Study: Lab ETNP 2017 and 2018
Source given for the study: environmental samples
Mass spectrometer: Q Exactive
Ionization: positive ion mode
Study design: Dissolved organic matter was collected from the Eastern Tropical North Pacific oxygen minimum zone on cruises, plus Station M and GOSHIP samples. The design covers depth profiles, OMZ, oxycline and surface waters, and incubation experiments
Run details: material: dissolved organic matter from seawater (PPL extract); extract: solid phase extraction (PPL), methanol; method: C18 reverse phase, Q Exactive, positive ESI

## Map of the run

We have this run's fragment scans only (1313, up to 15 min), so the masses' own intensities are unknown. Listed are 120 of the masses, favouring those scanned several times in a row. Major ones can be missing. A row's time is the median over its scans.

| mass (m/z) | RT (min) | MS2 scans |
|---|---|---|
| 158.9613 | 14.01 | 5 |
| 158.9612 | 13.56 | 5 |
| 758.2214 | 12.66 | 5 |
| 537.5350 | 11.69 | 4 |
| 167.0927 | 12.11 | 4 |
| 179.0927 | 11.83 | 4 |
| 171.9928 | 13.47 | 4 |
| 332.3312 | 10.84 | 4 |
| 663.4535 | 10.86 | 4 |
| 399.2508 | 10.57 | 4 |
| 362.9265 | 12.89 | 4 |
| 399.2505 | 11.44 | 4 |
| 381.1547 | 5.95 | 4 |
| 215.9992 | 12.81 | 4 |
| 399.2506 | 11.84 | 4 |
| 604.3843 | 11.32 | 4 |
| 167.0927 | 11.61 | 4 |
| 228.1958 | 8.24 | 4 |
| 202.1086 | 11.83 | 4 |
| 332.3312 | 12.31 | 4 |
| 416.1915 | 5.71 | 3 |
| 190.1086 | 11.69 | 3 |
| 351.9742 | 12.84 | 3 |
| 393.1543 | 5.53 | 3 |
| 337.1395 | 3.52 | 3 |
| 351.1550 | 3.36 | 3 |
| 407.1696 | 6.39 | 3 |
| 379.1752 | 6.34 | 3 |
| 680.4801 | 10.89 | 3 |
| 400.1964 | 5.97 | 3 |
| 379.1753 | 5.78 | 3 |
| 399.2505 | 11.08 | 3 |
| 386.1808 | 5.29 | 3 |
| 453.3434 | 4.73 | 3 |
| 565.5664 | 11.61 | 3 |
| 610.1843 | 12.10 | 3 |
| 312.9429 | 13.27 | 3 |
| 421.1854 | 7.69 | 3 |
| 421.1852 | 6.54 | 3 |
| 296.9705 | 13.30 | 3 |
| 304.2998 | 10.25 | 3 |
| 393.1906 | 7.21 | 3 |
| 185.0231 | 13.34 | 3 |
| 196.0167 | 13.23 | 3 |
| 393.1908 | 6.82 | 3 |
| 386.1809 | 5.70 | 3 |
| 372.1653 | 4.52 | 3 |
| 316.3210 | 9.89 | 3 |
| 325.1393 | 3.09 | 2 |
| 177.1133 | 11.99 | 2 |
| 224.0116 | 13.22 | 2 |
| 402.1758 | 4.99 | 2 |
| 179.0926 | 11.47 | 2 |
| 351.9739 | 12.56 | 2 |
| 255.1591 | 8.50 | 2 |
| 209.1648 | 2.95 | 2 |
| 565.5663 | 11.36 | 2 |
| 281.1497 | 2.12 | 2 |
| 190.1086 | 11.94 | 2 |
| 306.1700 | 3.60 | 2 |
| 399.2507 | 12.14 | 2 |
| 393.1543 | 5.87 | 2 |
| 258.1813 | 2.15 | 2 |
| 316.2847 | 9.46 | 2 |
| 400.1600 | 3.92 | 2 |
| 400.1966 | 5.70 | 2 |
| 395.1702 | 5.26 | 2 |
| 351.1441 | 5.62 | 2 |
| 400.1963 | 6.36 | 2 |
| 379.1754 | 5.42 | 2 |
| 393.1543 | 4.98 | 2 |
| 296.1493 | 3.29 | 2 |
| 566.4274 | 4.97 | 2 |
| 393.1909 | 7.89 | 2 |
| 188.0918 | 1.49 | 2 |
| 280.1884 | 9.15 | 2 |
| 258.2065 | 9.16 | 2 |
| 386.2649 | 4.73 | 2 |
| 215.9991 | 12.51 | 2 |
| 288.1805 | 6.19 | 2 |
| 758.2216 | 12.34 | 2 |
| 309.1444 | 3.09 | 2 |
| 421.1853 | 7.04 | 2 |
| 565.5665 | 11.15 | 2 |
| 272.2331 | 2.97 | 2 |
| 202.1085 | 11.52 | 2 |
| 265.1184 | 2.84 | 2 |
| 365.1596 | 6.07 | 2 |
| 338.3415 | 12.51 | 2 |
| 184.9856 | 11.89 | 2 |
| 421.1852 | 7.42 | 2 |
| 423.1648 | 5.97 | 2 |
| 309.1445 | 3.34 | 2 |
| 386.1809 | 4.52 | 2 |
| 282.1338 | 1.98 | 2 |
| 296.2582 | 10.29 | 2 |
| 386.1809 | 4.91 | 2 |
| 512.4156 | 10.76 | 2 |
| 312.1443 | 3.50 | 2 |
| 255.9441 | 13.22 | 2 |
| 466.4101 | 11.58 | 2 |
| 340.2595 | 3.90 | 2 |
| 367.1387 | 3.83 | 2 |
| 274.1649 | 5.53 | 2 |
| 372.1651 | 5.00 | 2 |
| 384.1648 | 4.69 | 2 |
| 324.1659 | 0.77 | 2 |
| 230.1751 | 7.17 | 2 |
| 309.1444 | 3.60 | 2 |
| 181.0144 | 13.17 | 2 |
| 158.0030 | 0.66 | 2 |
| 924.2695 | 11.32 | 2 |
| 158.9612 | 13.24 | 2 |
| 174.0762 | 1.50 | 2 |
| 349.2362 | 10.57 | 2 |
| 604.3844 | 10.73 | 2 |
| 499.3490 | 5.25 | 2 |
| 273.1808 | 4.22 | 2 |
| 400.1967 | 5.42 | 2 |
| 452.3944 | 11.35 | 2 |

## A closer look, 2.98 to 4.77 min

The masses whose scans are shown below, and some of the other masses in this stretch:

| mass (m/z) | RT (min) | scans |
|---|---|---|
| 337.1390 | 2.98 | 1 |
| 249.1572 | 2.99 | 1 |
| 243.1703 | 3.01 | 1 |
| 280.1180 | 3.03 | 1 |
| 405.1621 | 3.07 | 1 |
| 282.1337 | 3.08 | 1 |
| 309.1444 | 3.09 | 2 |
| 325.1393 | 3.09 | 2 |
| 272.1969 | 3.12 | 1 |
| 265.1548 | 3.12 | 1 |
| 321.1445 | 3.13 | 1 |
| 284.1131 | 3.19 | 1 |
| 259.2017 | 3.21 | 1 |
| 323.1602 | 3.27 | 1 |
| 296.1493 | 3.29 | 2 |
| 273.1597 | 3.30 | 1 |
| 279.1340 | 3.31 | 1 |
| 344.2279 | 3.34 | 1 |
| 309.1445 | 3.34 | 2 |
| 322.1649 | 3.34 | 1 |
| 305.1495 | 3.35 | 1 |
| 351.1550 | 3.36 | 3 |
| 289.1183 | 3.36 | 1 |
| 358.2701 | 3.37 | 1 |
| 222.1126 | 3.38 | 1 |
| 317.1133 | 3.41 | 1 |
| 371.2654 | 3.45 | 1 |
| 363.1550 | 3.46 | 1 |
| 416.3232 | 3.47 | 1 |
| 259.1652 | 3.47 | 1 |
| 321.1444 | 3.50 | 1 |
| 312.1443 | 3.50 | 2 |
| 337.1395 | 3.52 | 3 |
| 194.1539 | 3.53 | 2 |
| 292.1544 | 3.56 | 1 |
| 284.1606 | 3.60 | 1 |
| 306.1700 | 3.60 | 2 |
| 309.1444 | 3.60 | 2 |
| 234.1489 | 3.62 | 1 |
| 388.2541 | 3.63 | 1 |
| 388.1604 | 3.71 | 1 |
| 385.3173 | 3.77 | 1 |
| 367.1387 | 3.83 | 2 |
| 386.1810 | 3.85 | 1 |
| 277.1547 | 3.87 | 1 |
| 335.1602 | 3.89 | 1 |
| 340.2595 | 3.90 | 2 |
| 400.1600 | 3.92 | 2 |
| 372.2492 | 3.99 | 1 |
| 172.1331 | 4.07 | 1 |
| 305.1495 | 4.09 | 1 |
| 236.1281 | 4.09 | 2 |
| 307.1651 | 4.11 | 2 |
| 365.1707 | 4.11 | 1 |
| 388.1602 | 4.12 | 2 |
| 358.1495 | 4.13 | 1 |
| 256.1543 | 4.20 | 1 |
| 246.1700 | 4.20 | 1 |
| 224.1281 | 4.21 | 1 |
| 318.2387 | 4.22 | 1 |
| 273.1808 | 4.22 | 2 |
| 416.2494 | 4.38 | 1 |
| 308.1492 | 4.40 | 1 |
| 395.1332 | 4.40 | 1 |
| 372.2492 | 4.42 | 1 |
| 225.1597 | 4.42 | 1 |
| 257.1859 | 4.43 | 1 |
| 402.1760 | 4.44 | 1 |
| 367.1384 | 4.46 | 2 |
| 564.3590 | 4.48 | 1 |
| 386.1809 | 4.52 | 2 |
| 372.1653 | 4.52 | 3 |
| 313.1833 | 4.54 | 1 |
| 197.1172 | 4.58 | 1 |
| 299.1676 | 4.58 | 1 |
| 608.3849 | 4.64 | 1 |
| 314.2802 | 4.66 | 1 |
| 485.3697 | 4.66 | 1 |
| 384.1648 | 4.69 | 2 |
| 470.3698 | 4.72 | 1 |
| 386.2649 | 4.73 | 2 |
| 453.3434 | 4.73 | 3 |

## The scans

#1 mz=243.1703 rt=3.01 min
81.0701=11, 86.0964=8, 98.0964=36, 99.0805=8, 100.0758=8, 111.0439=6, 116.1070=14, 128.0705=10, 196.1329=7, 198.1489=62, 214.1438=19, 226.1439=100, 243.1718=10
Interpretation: Composition C12H23N2O3+; not identified further.
Peak formulas, by exact mass: 81.0701: C6H9+ | 86.0964: C5H12N+ | 98.0964: C6H12N+ | 99.0805: C6H11O+ | 100.0758: C5H10NO+ | 111.0439: C6H7O2+ | 116.1070: C6H14NO+ | 128.0705: C6H10NO2+ | 196.1329: C11H18NO2+ | 198.1489: C11H20NO2+ | 214.1438: C11H20NO3+ | 226.1439: C12H20NO3+ | 243.1718: C12H23N2O3+ (precursor)
Structure candidates for C12H22N2O3 [M+H]+, most likely first: NC(=O)CCCCC(=O)NCCCCCC=O (in silico) (11%) | none of these (89%)

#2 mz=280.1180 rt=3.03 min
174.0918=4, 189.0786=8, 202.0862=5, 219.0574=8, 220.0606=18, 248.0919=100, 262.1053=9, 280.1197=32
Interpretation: Composition C14H18NO5+; not identified further.
Peak formulas, by exact mass: 202.0862: C12H12NO2+ | 220.0606: C11H10NO4+ | 248.0919: C13H14NO4+ | 280.1197: C14H18NO5+ (precursor)

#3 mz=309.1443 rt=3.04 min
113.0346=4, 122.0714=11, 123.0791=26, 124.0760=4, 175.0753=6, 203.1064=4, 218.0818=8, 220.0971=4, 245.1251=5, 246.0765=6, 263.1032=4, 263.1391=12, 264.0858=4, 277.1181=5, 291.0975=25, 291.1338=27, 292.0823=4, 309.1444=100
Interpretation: Composition C15H21N2O5+; not identified further.
Peak formulas, by exact mass: 113.0346: C4H5N2O2+ | 124.0760: C7H10NO+ | 175.0753: C11H11O2+ | 203.1064: C13H15O2+ | 218.0818: C12H12NO3+ | 220.0971: C12H14NO3+ | 246.0765: C13H12NO4+ | 263.1032: C13H15N2O4+ | 263.1391: C14H19N2O3+ | 264.0858: C13H14NO5+ | 277.1181: C14H17N2O4+ | 291.1338: C15H19N2O4+ | 309.1444: C15H21N2O5+ (precursor)

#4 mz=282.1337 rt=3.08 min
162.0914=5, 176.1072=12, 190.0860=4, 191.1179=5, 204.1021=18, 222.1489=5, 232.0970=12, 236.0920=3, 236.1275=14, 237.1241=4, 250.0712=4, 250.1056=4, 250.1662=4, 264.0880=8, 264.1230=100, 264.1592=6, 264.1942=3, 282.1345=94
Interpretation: Ion C14H20NO5+, likely [M+H]+ of C14H19NO5; structure open.
Peak formulas, by exact mass: 162.0914: C10H12NO+ | 176.1072: C11H14NO+ | 190.0860: C11H12NO2+ | 204.1021: C12H14NO2+ | 232.0970: C13H14NO3+ | 236.1275: C13H18NO3+ | 264.1230: C14H18NO4+ | 282.1345: C14H20NO5+ (precursor)

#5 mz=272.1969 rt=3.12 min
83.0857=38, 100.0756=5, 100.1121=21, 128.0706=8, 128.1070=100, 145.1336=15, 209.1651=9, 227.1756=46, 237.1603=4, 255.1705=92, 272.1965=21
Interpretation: Composition C13H26N3O3+; not identified further. Class: Carboxylic acids and derivatives.
Peak formulas, by exact mass: 83.0857: C6H11+ | 100.0756: C5H10NO+ | 100.1121: C6H14N+ | 128.0706: C6H10NO2+ | 128.1070: C7H14NO+ | 145.1336: C7H17N2O+ | 209.1651: C12H21N2O+ | 227.1756: C12H23N2O2+ | 255.1705: C13H23N2O3+ | 272.1965: C13H26N3O3+ (precursor)

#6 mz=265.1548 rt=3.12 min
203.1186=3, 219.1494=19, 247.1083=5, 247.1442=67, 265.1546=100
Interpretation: Ion C14H21N2O3+, likely [M+H]+ of C14H20N2O3; structure open.
Peak formulas, by exact mass: 219.1494: C13H19N2O+ | 247.1442: C14H19N2O2+ | 265.1546: C14H21N2O3+ (precursor)

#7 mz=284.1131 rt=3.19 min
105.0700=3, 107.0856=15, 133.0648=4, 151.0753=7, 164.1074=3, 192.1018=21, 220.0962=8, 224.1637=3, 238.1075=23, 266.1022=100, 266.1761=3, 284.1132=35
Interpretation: Composition C13H18NO6+; not identified further.
Peak formulas, by exact mass: 107.0856: C8H11+ | 151.0753: C9H11O2+ | 192.1018: C11H14NO2+ | 220.0962: C12H14NO3+ | 238.1075: C12H16NO4+ | 266.1022: C13H16NO5+ | 284.1132: C13H18NO6+ (precursor)

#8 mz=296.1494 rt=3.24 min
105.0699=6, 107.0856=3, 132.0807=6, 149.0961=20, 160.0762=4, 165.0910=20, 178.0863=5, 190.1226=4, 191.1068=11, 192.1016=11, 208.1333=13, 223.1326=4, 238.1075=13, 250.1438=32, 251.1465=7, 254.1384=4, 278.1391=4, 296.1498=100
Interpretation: Ion C15H22NO5+, likely [M+H]+ of C15H21NO5; structure open.
Peak formulas, by exact mass: 105.0699: C8H9+ | 107.0856: C8H11+ | 132.0807: C9H10N+ | 149.0961: C10H13O+ | 160.0762: C10H10NO+ | 165.0910: C10H13O2+ | 178.0863: C10H12NO2+ | 190.1226: C12H16NO+ | 191.1068: C12H15O2+ | 192.1016: C11H14NO2+ | 208.1333: C12H18NO2+ | 223.1326: C13H19O3+ | 238.1075: C12H16NO4+ | 250.1438: C14H20NO3+ | 254.1384: C13H20NO4+ | 278.1391: C15H20NO4+ | 296.1498: C15H22NO5+ (precursor)

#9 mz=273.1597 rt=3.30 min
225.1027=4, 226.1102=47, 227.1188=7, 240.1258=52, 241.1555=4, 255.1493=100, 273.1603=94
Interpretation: Ion C16H21N2O2+, likely [M+H]+ of C16H20N2O2; structure open.
Peak formulas, by exact mass: 225.1027: C14H13N2O+ | 226.1102: C14H14N2O+• | 227.1188: C14H15N2O+ | 240.1258: C15H16N2O+• | 255.1493: C16H19N2O+ | 273.1603: C16H21N2O2+ (precursor)

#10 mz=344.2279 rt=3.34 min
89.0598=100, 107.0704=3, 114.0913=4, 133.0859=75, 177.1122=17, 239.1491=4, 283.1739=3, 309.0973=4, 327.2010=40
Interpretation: Best structure, with high confidence: heptaethylene glycol, OCCOCCOCCOCCOCCOCCOCCO (C14H30O8, [M+NH4]+). Class: Organooxygen compounds.
Peak formulas, by exact mass: 89.0598: C4H9O2+ | 133.0859: C6H13O3+ | 177.1122: C8H17O4+ | 327.2010: C14H31O8+
Structure candidates for C14H30O8 [M+NH4]+, most likely first: heptaethylene glycol, OCCOCCOCCOCCOCCOCCOCCO (95%) | none of these (5%)

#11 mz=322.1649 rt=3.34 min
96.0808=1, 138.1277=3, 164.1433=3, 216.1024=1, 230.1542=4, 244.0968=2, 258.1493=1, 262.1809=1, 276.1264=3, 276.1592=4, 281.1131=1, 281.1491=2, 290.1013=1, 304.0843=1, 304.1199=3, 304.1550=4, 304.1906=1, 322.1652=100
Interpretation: Ion C17H24NO5+, likely [M+H]+ of C17H23NO5; structure open.
Peak formulas, by exact mass: 96.0808: C6H10N+ | 138.1277: C9H16N+ | 164.1433: C11H18N+ | 216.1024: C13H14NO2+ | 230.1542: C15H20NO+ | 244.0968: C14H14NO3+ | 258.1493: C16H20NO2+ | 276.1592: C16H22NO3+ | 304.1550: C17H22NO4+ | 322.1652: C17H24NO5+ (precursor)

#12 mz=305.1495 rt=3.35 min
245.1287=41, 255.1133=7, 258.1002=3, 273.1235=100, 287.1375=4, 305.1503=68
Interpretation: Composition C16H21N2O4+; not identified further.
Peak formulas, by exact mass: 245.1287: C14H17N2O2+ | 255.1133: C15H15N2O2+ | 273.1235: C15H17N2O3+ | 305.1503: C16H21N2O4+ (precursor)

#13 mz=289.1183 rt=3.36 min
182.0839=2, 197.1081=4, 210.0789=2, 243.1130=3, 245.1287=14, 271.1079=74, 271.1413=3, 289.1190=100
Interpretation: Ion C15H17N2O4+, likely [M+H]+ of C15H16N2O4; structure open.
Peak formulas, by exact mass: 197.1081: C13H13N2+ | 245.1287: C14H17N2O2+ | 271.1079: C15H15N2O3+ | 289.1190: C15H17N2O4+ (precursor)

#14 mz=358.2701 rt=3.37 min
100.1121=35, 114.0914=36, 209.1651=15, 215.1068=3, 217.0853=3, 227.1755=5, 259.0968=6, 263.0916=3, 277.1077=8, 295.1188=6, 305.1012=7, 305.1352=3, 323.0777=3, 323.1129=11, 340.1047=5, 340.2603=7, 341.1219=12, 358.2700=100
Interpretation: Ion C18H36N3O4+, likely [M+H]+ of C18H35N3O4; structure open. Class: Fatty Acyls.
Peak formulas, by exact mass: 100.1121: C6H14N+ | 114.0914: C6H12NO+ | 209.1651: C12H21N2O+ | 227.1755: C12H23N2O2+ | 340.2603: C18H34N3O3+ | 358.2700: C18H36N3O4+ (precursor)
Structure candidates for C18H35N3O4 [M+H]+, most likely first: 6-[6-(6-aminohexanoylamino)hexanoylamino]hexanoic acid, NCCCCCC(=O)NCCCCCC(=O)NCCCCCC(=O)O (10%) | none of these (90%)

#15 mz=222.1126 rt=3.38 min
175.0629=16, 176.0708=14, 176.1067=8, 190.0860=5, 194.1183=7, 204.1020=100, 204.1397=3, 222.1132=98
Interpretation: Ion C12H16NO3+, likely [M+H]+ of C12H15NO3; structure open.
Peak formulas, by exact mass: 175.0629: C10H9NO2+• | 176.0708: C10H10NO2+ | 176.1067: C11H14NO+ | 190.0860: C11H12NO2+ | 194.1183: C11H16NO2+ | 204.1020: C12H14NO2+ | 222.1132: C12H16NO3+ (precursor)

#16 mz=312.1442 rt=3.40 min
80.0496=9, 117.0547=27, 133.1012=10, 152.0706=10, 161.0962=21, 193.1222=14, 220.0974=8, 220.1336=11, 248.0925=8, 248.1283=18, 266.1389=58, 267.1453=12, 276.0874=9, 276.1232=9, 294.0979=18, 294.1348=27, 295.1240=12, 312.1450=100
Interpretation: Ion C15H22NO6+, likely [M+H]+ of C15H21NO6; structure open.
Peak formulas, by exact mass: 80.0496: C5H6N+ | 117.0547: C5H9O3+ | 133.1012: C10H13+ | 152.0706: C8H10NO2+ | 161.0962: C11H13O+ | 193.1222: C12H17O2+ | 220.0974: C12H14NO3+ | 220.1336: C13H18NO2+ | 248.0925: C13H14NO4+ | 248.1283: C14H18NO3+ | 266.1389: C14H20NO4+ | 276.1232: C15H18NO4+ | 312.1450: C15H22NO6+ (precursor)
Structure candidates for C15H21NO6 [M+H]+, most likely first: Domoic acid, CC(=CC=CC(C)C(=O)O)C1CNC(C(=O)O)C1CC(=O)O (11%) | none of these (89%)

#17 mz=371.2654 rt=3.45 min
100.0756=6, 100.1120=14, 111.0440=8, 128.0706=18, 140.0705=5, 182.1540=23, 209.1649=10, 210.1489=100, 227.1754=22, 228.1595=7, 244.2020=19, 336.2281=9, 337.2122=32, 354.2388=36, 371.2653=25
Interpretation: Composition C18H35N4O4+; not identified further.
Peak formulas, by exact mass: 100.0756: C5H10NO+ | 100.1120: C6H14N+ | 111.0440: C6H7O2+ | 128.0706: C6H10NO2+ | 140.0705: C7H10NO2+ | 182.1540: C11H20NO+ | 209.1649: C12H21N2O+ | 210.1489: C12H20NO2+ | 227.1754: C12H23N2O2+ | 228.1595: C12H22NO3+ | 244.2020: C12H26N3O2+ | 336.2281: C18H30N3O3+ | 354.2388: C18H32N3O4+ | 371.2653: C18H35N4O4+ (precursor)

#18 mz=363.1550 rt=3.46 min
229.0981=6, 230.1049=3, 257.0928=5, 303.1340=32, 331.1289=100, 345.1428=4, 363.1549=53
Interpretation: Ion C18H23N2O6+, likely [M+H]+ of C18H22N2O6; structure open.
Peak formulas, by exact mass: 229.0981: C13H13N2O2+ | 257.0928: C14H13N2O3+ | 303.1340: C16H19N2O4+ | 331.1289: C17H19N2O5+ | 363.1549: C18H23N2O6+ (precursor)

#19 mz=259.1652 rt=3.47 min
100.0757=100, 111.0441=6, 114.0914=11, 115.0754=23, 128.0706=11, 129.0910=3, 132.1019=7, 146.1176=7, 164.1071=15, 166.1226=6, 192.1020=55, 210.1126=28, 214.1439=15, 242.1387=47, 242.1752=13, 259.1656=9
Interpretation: Ion C12H23N2O4+, likely [M+H]+ of C12H22N2O4; structure open.
Peak formulas, by exact mass: 100.0757: C5H10NO+ | 111.0441: C6H7O2+ | 114.0914: C6H12NO+ | 115.0754: C6H11O2+ | 128.0706: C6H10NO2+ | 132.1019: C6H14NO2+ | 146.1176: C7H16NO2+ | 164.1071: C10H14NO+ | 166.1226: C10H16NO+ | 192.1020: C11H14NO2+ | 210.1126: C11H16NO3+ | 214.1439: C11H20NO3+ | 242.1387: C12H20NO4+ | 259.1656: C12H23N2O4+ (precursor)

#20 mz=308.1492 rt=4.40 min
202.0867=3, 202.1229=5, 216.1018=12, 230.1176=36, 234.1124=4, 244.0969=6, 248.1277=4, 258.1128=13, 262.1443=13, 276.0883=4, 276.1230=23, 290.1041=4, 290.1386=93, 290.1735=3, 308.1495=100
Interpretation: Ion C16H22NO5+, likely [M+H]+ of C16H21NO5; structure open.
Peak formulas, by exact mass: 202.1229: C13H16NO+ | 216.1018: C13H14NO2+ | 230.1176: C14H16NO2+ | 244.0969: C14H14NO3+ | 248.1277: C14H18NO3+ | 258.1128: C15H16NO3+ | 262.1443: C15H20NO3+ | 276.1230: C15H18NO4+ | 290.1386: C16H20NO4+ | 308.1495: C16H22NO5+ (precursor)

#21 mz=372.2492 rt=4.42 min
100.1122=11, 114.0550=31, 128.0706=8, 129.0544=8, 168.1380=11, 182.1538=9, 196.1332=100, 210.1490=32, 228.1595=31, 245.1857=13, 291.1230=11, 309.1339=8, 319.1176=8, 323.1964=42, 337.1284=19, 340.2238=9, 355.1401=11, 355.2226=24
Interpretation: Ion C18H34N3O5+, likely [M+H]+ of C18H33N3O5; structure open.
Peak formulas, by exact mass: 100.1122: C6H14N+ | 114.0550: C5H8NO2+ | 128.0706: C6H10NO2+ | 129.0544: C6H9O3+ | 168.1380: C10H18NO+ | 182.1538: C11H20NO+ | 196.1332: C11H18NO2+ | 210.1490: C12H20NO2+ | 228.1595: C12H22NO3+ | 245.1857: C12H25N2O3+ | 323.1964: C17H27N2O4+ | 340.2238: C17H30N3O4+ | 355.2226: C18H31N2O5+

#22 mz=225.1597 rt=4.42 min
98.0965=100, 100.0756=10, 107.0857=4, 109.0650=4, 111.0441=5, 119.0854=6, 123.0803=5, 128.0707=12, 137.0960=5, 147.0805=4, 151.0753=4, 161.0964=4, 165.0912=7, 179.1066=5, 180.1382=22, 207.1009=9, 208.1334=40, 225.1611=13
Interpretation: Composition C12H21N2O2+; not identified further.
Peak formulas, by exact mass: 98.0965: C6H12N+ | 100.0756: C5H10NO+ | 111.0441: C6H7O2+ | 119.0854: C9H11+ | 123.0803: C8H11O+ | 128.0707: C6H10NO2+ | 137.0960: C9H13O+ | 151.0753: C9H11O2+ | 165.0912: C10H13O2+ | 179.1066: C11H15O2+ | 180.1382: C11H18NO+ | 208.1334: C12H18NO2+ | 225.1611: C12H21N2O2+ (precursor)

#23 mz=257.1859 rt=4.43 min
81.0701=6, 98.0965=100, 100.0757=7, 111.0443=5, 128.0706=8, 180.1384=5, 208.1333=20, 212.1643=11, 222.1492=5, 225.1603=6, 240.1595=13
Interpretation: Ion C13H25N2O3+, likely [M+H]+ of C13H24N2O3; structure open.
Peak formulas, by exact mass: 81.0701: C6H9+ | 98.0965: C6H12N+ | 100.0757: C5H10NO+ | 111.0443: C6H7O2+ | 128.0706: C6H10NO2+ | 180.1384: C11H18NO+ | 208.1333: C12H18NO2+ | 212.1643: C12H22NO2+ | 222.1492: C13H20NO2+ | 225.1603: C12H21N2O2+ | 240.1595: C13H22NO3+

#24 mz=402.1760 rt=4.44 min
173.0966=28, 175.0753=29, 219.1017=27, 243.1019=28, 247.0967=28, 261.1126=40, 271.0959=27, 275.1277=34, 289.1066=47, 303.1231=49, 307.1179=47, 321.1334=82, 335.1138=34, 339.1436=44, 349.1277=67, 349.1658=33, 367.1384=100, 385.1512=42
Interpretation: Ion C18H28NO9+, likely [M+NH4]+ of C18H24O9; structure open.
Peak formulas, by exact mass: 173.0966: C12H13O+ | 175.0753: C11H11O2+ | 219.1017: C13H15O3+ | 243.1019: C15H15O3+ | 261.1126: C15H17O4+ | 271.0959: C16H15O4+ | 275.1277: C16H19O4+ | 289.1066: C16H17O5+ | 303.1231: C17H19O5+ | 307.1179: C16H19O6+ | 321.1334: C17H21O6+ | 339.1436: C17H23O7+ | 349.1277: C18H21O7+ | 367.1384: C18H23O8+

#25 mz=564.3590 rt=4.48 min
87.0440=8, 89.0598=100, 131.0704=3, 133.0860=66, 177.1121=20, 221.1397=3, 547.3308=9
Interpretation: [M+NH4]+, C24H50O13, OCCOCCOCCOCCOCCOCCOCCOCCOCCOCCOCCOCCO, dodecaethylene glycol [level 2]. Belongs to Organooxygen compounds.
Peak formulas, by exact mass: 87.0440: C4H7O2+ | 89.0598: C4H9O2+ | 131.0704: C6H11O3+ | 133.0860: C6H13O3+ | 177.1121: C8H17O4+

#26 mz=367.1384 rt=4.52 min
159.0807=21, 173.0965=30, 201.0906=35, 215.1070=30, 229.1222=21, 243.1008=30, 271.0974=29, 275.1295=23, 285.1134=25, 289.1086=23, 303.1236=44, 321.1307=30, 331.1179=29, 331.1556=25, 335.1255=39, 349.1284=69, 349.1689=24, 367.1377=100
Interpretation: Elutes with scan 24, and together they fit one molecule, C18H24O9, as [M+NH4]+ there and [M+H-H2O]+ here. That would make the ion C18H23O8+.
Peak formulas, by exact mass: 159.0807: C11H11O+ | 173.0965: C12H13O+ | 201.0906: C13H13O2+ | 215.1070: C14H15O2+ | 229.1222: C15H17O2+ | 243.1008: C15H15O3+ | 271.0974: C16H15O4+ | 303.1236: C17H19O5+ | 331.1179: C18H19O6+ | 349.1284: C18H21O7+ | 367.1377: C18H23O8+ (precursor)

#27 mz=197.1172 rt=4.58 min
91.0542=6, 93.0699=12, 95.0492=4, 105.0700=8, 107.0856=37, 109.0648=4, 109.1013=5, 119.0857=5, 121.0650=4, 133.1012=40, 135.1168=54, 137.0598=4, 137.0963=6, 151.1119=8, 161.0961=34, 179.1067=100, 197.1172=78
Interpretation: [M+H]+, C11H16O3, CC1(C)CC(O)CC2(C)OC(=O)C=C12, Loliolide [level 2]. Compound class: Organoheterocyclic compounds / Benzofurans.
Peak formulas, by exact mass: 91.0542: C7H7+ | 93.0699: C7H9+ | 95.0492: C6H7O+ | 105.0700: C8H9+ | 107.0856: C8H11+ | 109.0648: C7H9O+ | 109.1013: C8H13+ | 119.0857: C9H11+ | 121.0650: C8H9O+ | 133.1012: C10H13+ | 135.1168: C10H15+ | 137.0598: C8H9O2+ | 137.0963: C9H13O+ | 151.1119: C10H15O+ | 161.0961: C11H13O+ | 179.1067: C11H15O2+ | 197.1172: C11H17O3+ (precursor)

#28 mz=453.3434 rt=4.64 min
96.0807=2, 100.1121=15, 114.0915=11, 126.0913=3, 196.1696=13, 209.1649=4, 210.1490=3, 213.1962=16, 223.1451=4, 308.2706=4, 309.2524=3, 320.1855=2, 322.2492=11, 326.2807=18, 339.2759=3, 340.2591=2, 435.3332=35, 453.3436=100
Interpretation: Ion C24H45N4O4+, likely [M+H]+ of C24H44N4O4; structure open. Class: Lactams.
Peak formulas, by exact mass: 96.0807: C6H10N+ | 100.1121: C6H14N+ | 114.0915: C6H12NO+ | 126.0913: C7H12NO+ | 196.1696: C12H22NO+ | 209.1649: C12H21N2O+ | 210.1490: C12H20NO2+ | 213.1962: C12H25N2O+ | 223.1451: C12H19N2O2+ | 308.2706: C18H34N3O+ | 322.2492: C18H32N3O2+ | 326.2807: C18H36N3O2+ | 339.2759: C18H35N4O2+ | 340.2591: C18H34N3O3+ | 435.3332: C24H43N4O3+ | 453.3436: C24H45N4O4+ (precursor)
Structure candidates for C24H44N4O4 [M+H]+, most likely first: O=C1CCCCCNC(=O)CCCCCNC(=O)CCCCC(=O)NCCCCCCN1 (in silico) (9%) | O=C1CCCCC(=O)NCCCCCCNC(=O)CCCCC(=O)NCCCCCCN1 (8%) | O=C1CCCCCNC(=O)CCCCCNC(=O)CCCCCNC(=O)CCCCCN1 (6%) | none of these (77%)

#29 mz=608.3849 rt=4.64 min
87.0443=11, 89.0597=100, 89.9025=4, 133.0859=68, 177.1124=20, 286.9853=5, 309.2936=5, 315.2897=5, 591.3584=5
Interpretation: Best structure, with high confidence: HO-PEG13-OH, OCCOCCOCCOCCOCCOCCOCCOCCOCCOCCOCCOCCOCCO (C26H54O14, [M+NH4]+). Class: Organooxygen compounds.
Peak formulas, by exact mass: 87.0443: C4H7O2+ | 89.0597: C4H9O2+ | 133.0859: C6H13O3+ | 177.1124: C8H17O4+ | 315.2897: C19H39O3+ | 591.3584: C26H55O14+
Structure candidates for C26H54O14 [M+NH4]+, most likely first: HO-PEG13-OH, OCCOCCOCCOCCOCCOCCOCCOCCOCCOCCOCCOCCOCCO (96%) | none of these (4%)

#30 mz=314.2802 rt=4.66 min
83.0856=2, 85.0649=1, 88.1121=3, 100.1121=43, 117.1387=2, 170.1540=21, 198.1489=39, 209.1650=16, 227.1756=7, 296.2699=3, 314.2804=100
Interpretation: Ion C17H36N3O2+, likely [M+H]+ of C17H35N3O2; structure open.
Peak formulas, by exact mass: 83.0856: C6H11+ | 88.1121: C5H14N+ | 100.1121: C6H14N+ | 117.1387: C6H17N2+ | 170.1540: C10H20NO+ | 198.1489: C11H20NO2+ | 227.1756: C12H23N2O2+ | 296.2699: C17H34N3O+ | 314.2804: C17H36N3O2+ (precursor)
Structure candidates for C17H35N3O2 [M+H]+, most likely first: CCCCCNC(=O)CCCCC(=O)NCCCCCCN (in silico) (20%) | none of these (80%)

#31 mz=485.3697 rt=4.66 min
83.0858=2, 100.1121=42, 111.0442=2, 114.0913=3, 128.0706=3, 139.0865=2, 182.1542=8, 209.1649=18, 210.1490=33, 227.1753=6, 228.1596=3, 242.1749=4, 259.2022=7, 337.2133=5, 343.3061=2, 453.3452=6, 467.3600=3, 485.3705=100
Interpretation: Ion C25H49N4O5+, likely [M+H]+ of C25H48N4O5; structure open. Class: Carboxylic acids and derivatives.
Peak formulas, by exact mass: 83.0858: C6H11+ | 100.1121: C6H14N+ | 111.0442: C6H7O2+ | 114.0913: C6H12NO+ | 128.0706: C6H10NO2+ | 139.0865: C7H11N2O+ | 182.1542: C11H20NO+ | 209.1649: C12H21N2O+ | 210.1490: C12H20NO2+ | 227.1753: C12H23N2O2+ | 228.1596: C12H22NO3+ | 242.1749: C13H24NO3+ | 259.2022: C13H27N2O3+ | 343.3061: C18H39N4O2+ | 467.3600: C25H47N4O4+ | 485.3705: C25H49N4O5+ (precursor)

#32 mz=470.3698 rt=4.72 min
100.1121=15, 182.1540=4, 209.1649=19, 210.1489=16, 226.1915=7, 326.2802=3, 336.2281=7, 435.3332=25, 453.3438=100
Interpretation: Elutes with scan 28, and the two masses fit one molecule, C24H44N4O4, as [M+H]+ there and [M+NH4]+ here. Tentatively O=C1CCCCC(=O)NCCCCCCNC(=O)CCCCC(=O)NCCCCCCN1 (C24H44N4O4, [M+NH4]+). Class: Lactams.
Peak formulas, by exact mass: 100.1121: C6H14N+ | 182.1540: C11H20NO+ | 209.1649: C12H21N2O+ | 210.1489: C12H20NO2+ | 226.1915: C12H24N3O+ | 435.3332: C24H43N4O3+ | 453.3438: C24H45N4O4+
Structure candidates for C24H44N4O4 [M+NH4]+, most likely first: O=C1CCCCC(=O)NCCCCCCNC(=O)CCCCC(=O)NCCCCCCN1 (68%) | none of these (32%)

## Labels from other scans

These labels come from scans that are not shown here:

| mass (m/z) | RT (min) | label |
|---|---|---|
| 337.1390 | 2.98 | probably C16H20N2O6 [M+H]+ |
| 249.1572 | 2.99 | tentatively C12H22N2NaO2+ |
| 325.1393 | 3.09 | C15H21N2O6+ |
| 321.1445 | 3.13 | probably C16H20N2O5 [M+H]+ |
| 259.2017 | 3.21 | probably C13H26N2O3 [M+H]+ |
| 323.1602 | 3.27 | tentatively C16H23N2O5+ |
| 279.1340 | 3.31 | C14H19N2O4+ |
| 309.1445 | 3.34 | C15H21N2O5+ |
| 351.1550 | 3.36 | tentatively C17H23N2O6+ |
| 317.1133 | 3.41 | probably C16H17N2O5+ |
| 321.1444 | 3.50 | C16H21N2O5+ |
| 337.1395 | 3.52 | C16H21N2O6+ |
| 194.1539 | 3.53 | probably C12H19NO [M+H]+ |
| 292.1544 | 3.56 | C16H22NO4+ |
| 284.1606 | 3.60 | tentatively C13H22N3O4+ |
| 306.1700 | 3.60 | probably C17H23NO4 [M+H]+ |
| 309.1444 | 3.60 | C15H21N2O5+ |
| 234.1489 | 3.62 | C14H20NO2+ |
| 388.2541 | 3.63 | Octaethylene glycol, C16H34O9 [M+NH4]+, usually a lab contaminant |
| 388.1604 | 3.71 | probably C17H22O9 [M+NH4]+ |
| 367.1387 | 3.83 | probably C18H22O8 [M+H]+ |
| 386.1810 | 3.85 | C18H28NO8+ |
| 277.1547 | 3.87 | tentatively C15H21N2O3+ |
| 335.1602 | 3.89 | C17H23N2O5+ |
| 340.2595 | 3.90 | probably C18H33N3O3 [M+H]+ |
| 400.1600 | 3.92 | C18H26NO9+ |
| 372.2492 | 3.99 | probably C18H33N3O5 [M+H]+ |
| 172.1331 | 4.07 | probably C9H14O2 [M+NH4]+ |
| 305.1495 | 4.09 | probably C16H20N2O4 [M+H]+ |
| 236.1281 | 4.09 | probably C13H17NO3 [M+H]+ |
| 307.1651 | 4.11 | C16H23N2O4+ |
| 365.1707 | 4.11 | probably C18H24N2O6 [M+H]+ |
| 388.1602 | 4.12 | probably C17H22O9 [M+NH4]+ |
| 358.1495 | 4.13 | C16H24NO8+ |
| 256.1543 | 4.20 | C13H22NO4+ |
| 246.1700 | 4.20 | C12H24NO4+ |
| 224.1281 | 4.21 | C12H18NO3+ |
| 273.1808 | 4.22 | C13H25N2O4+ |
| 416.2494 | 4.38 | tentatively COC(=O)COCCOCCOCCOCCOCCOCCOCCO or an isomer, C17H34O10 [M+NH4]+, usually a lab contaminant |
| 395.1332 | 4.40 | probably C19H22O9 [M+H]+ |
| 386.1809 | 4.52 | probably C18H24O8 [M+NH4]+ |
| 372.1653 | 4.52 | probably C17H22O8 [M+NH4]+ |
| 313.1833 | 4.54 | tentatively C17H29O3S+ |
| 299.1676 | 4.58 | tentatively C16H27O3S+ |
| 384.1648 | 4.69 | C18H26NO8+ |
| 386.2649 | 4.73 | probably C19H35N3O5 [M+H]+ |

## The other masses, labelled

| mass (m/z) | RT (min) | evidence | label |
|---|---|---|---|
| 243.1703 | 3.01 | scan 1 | C12H23N2O3+ |
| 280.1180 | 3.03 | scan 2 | C14H18NO5+ |
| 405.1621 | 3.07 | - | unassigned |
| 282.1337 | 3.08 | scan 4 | probably C14H19NO5 [M+H]+ |
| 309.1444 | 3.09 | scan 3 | C15H21N2O5+ |
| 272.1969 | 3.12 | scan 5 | C13H26N3O3+ |
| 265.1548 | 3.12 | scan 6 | probably C14H20N2O3 [M+H]+ |
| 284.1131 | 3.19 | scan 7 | C13H18NO6+ |
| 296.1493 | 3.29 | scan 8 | probably C15H21NO5 [M+H]+ |
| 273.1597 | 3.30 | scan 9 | probably C16H20N2O2 [M+H]+ |
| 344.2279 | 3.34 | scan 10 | heptaethylene glycol, C14H30O8 [M+NH4]+, usually a lab contaminant |
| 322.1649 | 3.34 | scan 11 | probably C17H23NO5 [M+H]+ |
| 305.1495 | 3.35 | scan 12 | C16H21N2O4+ |
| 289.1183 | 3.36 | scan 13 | probably C15H16N2O4 [M+H]+ |
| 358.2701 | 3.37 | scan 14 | probably C18H35N3O4 [M+H]+ |
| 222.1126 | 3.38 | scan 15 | probably C12H15NO3 [M+H]+ |
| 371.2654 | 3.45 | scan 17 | C18H35N4O4+ |
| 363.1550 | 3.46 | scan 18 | probably C18H22N2O6 [M+H]+ |
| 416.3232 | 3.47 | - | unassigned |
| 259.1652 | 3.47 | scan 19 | probably C12H22N2O4 [M+H]+ |
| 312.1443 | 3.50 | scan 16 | probably C15H21NO6 [M+H]+ |
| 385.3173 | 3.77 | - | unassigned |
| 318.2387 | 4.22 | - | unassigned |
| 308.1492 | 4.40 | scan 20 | probably C16H21NO5 [M+H]+ |
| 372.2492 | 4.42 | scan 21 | probably C18H33N3O5 [M+H]+ |
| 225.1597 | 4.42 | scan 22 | C12H21N2O2+ |
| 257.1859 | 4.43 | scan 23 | probably C13H24N2O3 [M+H]+ |
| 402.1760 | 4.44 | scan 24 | probably C18H24O9 [M+NH4]+ |
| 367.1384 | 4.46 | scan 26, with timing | probably [M+H-H2O]+ of the molecule that gives 402.1760 (C18H24O9) |
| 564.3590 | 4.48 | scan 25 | putatively dodecaethylene glycol, C24H50O13 [M+NH4]+, usually a lab contaminant |
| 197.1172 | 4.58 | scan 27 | putatively Loliolide, C11H16O3 [M+H]+ |
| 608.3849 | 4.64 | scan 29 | HO-PEG13-OH, C26H54O14 [M+NH4]+, usually a lab contaminant |
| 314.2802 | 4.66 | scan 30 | probably C17H35N3O2 [M+H]+ |
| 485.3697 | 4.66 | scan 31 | probably C25H48N4O5 [M+H]+ |
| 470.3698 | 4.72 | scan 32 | tentatively O=C1CCCCC(=O)NCCCCCCNC(=O)CCCCC(=O)NCCCCCCN1, C24H44N4O4 [M+NH4]+, usually a lab contaminant |
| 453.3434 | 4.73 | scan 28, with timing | probably [M+H]+ of the molecule that gives 470.3698 (tentatively O=C1CCCCC(=O)NCCCCCCNC(=O)CCCCC(=O)NCCCCCCN1), usually a lab contaminant |

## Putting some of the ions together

- At 4.44 min, 2 masses probably come from one molecule, C18H24O9: 402.1760 [M+NH4]+ and 367.1384 [M+H-H2O]+.
- At 4.72 min, 2 masses probably come from one molecule, tentatively O=C1CCCCC(=O)NCCCCCCNC(=O)CCCCC(=O)NCCCCCCN1 (C24H44N4O4), usually a lab contaminant: 470.3698 [M+NH4]+ and 453.3434 [M+H]+.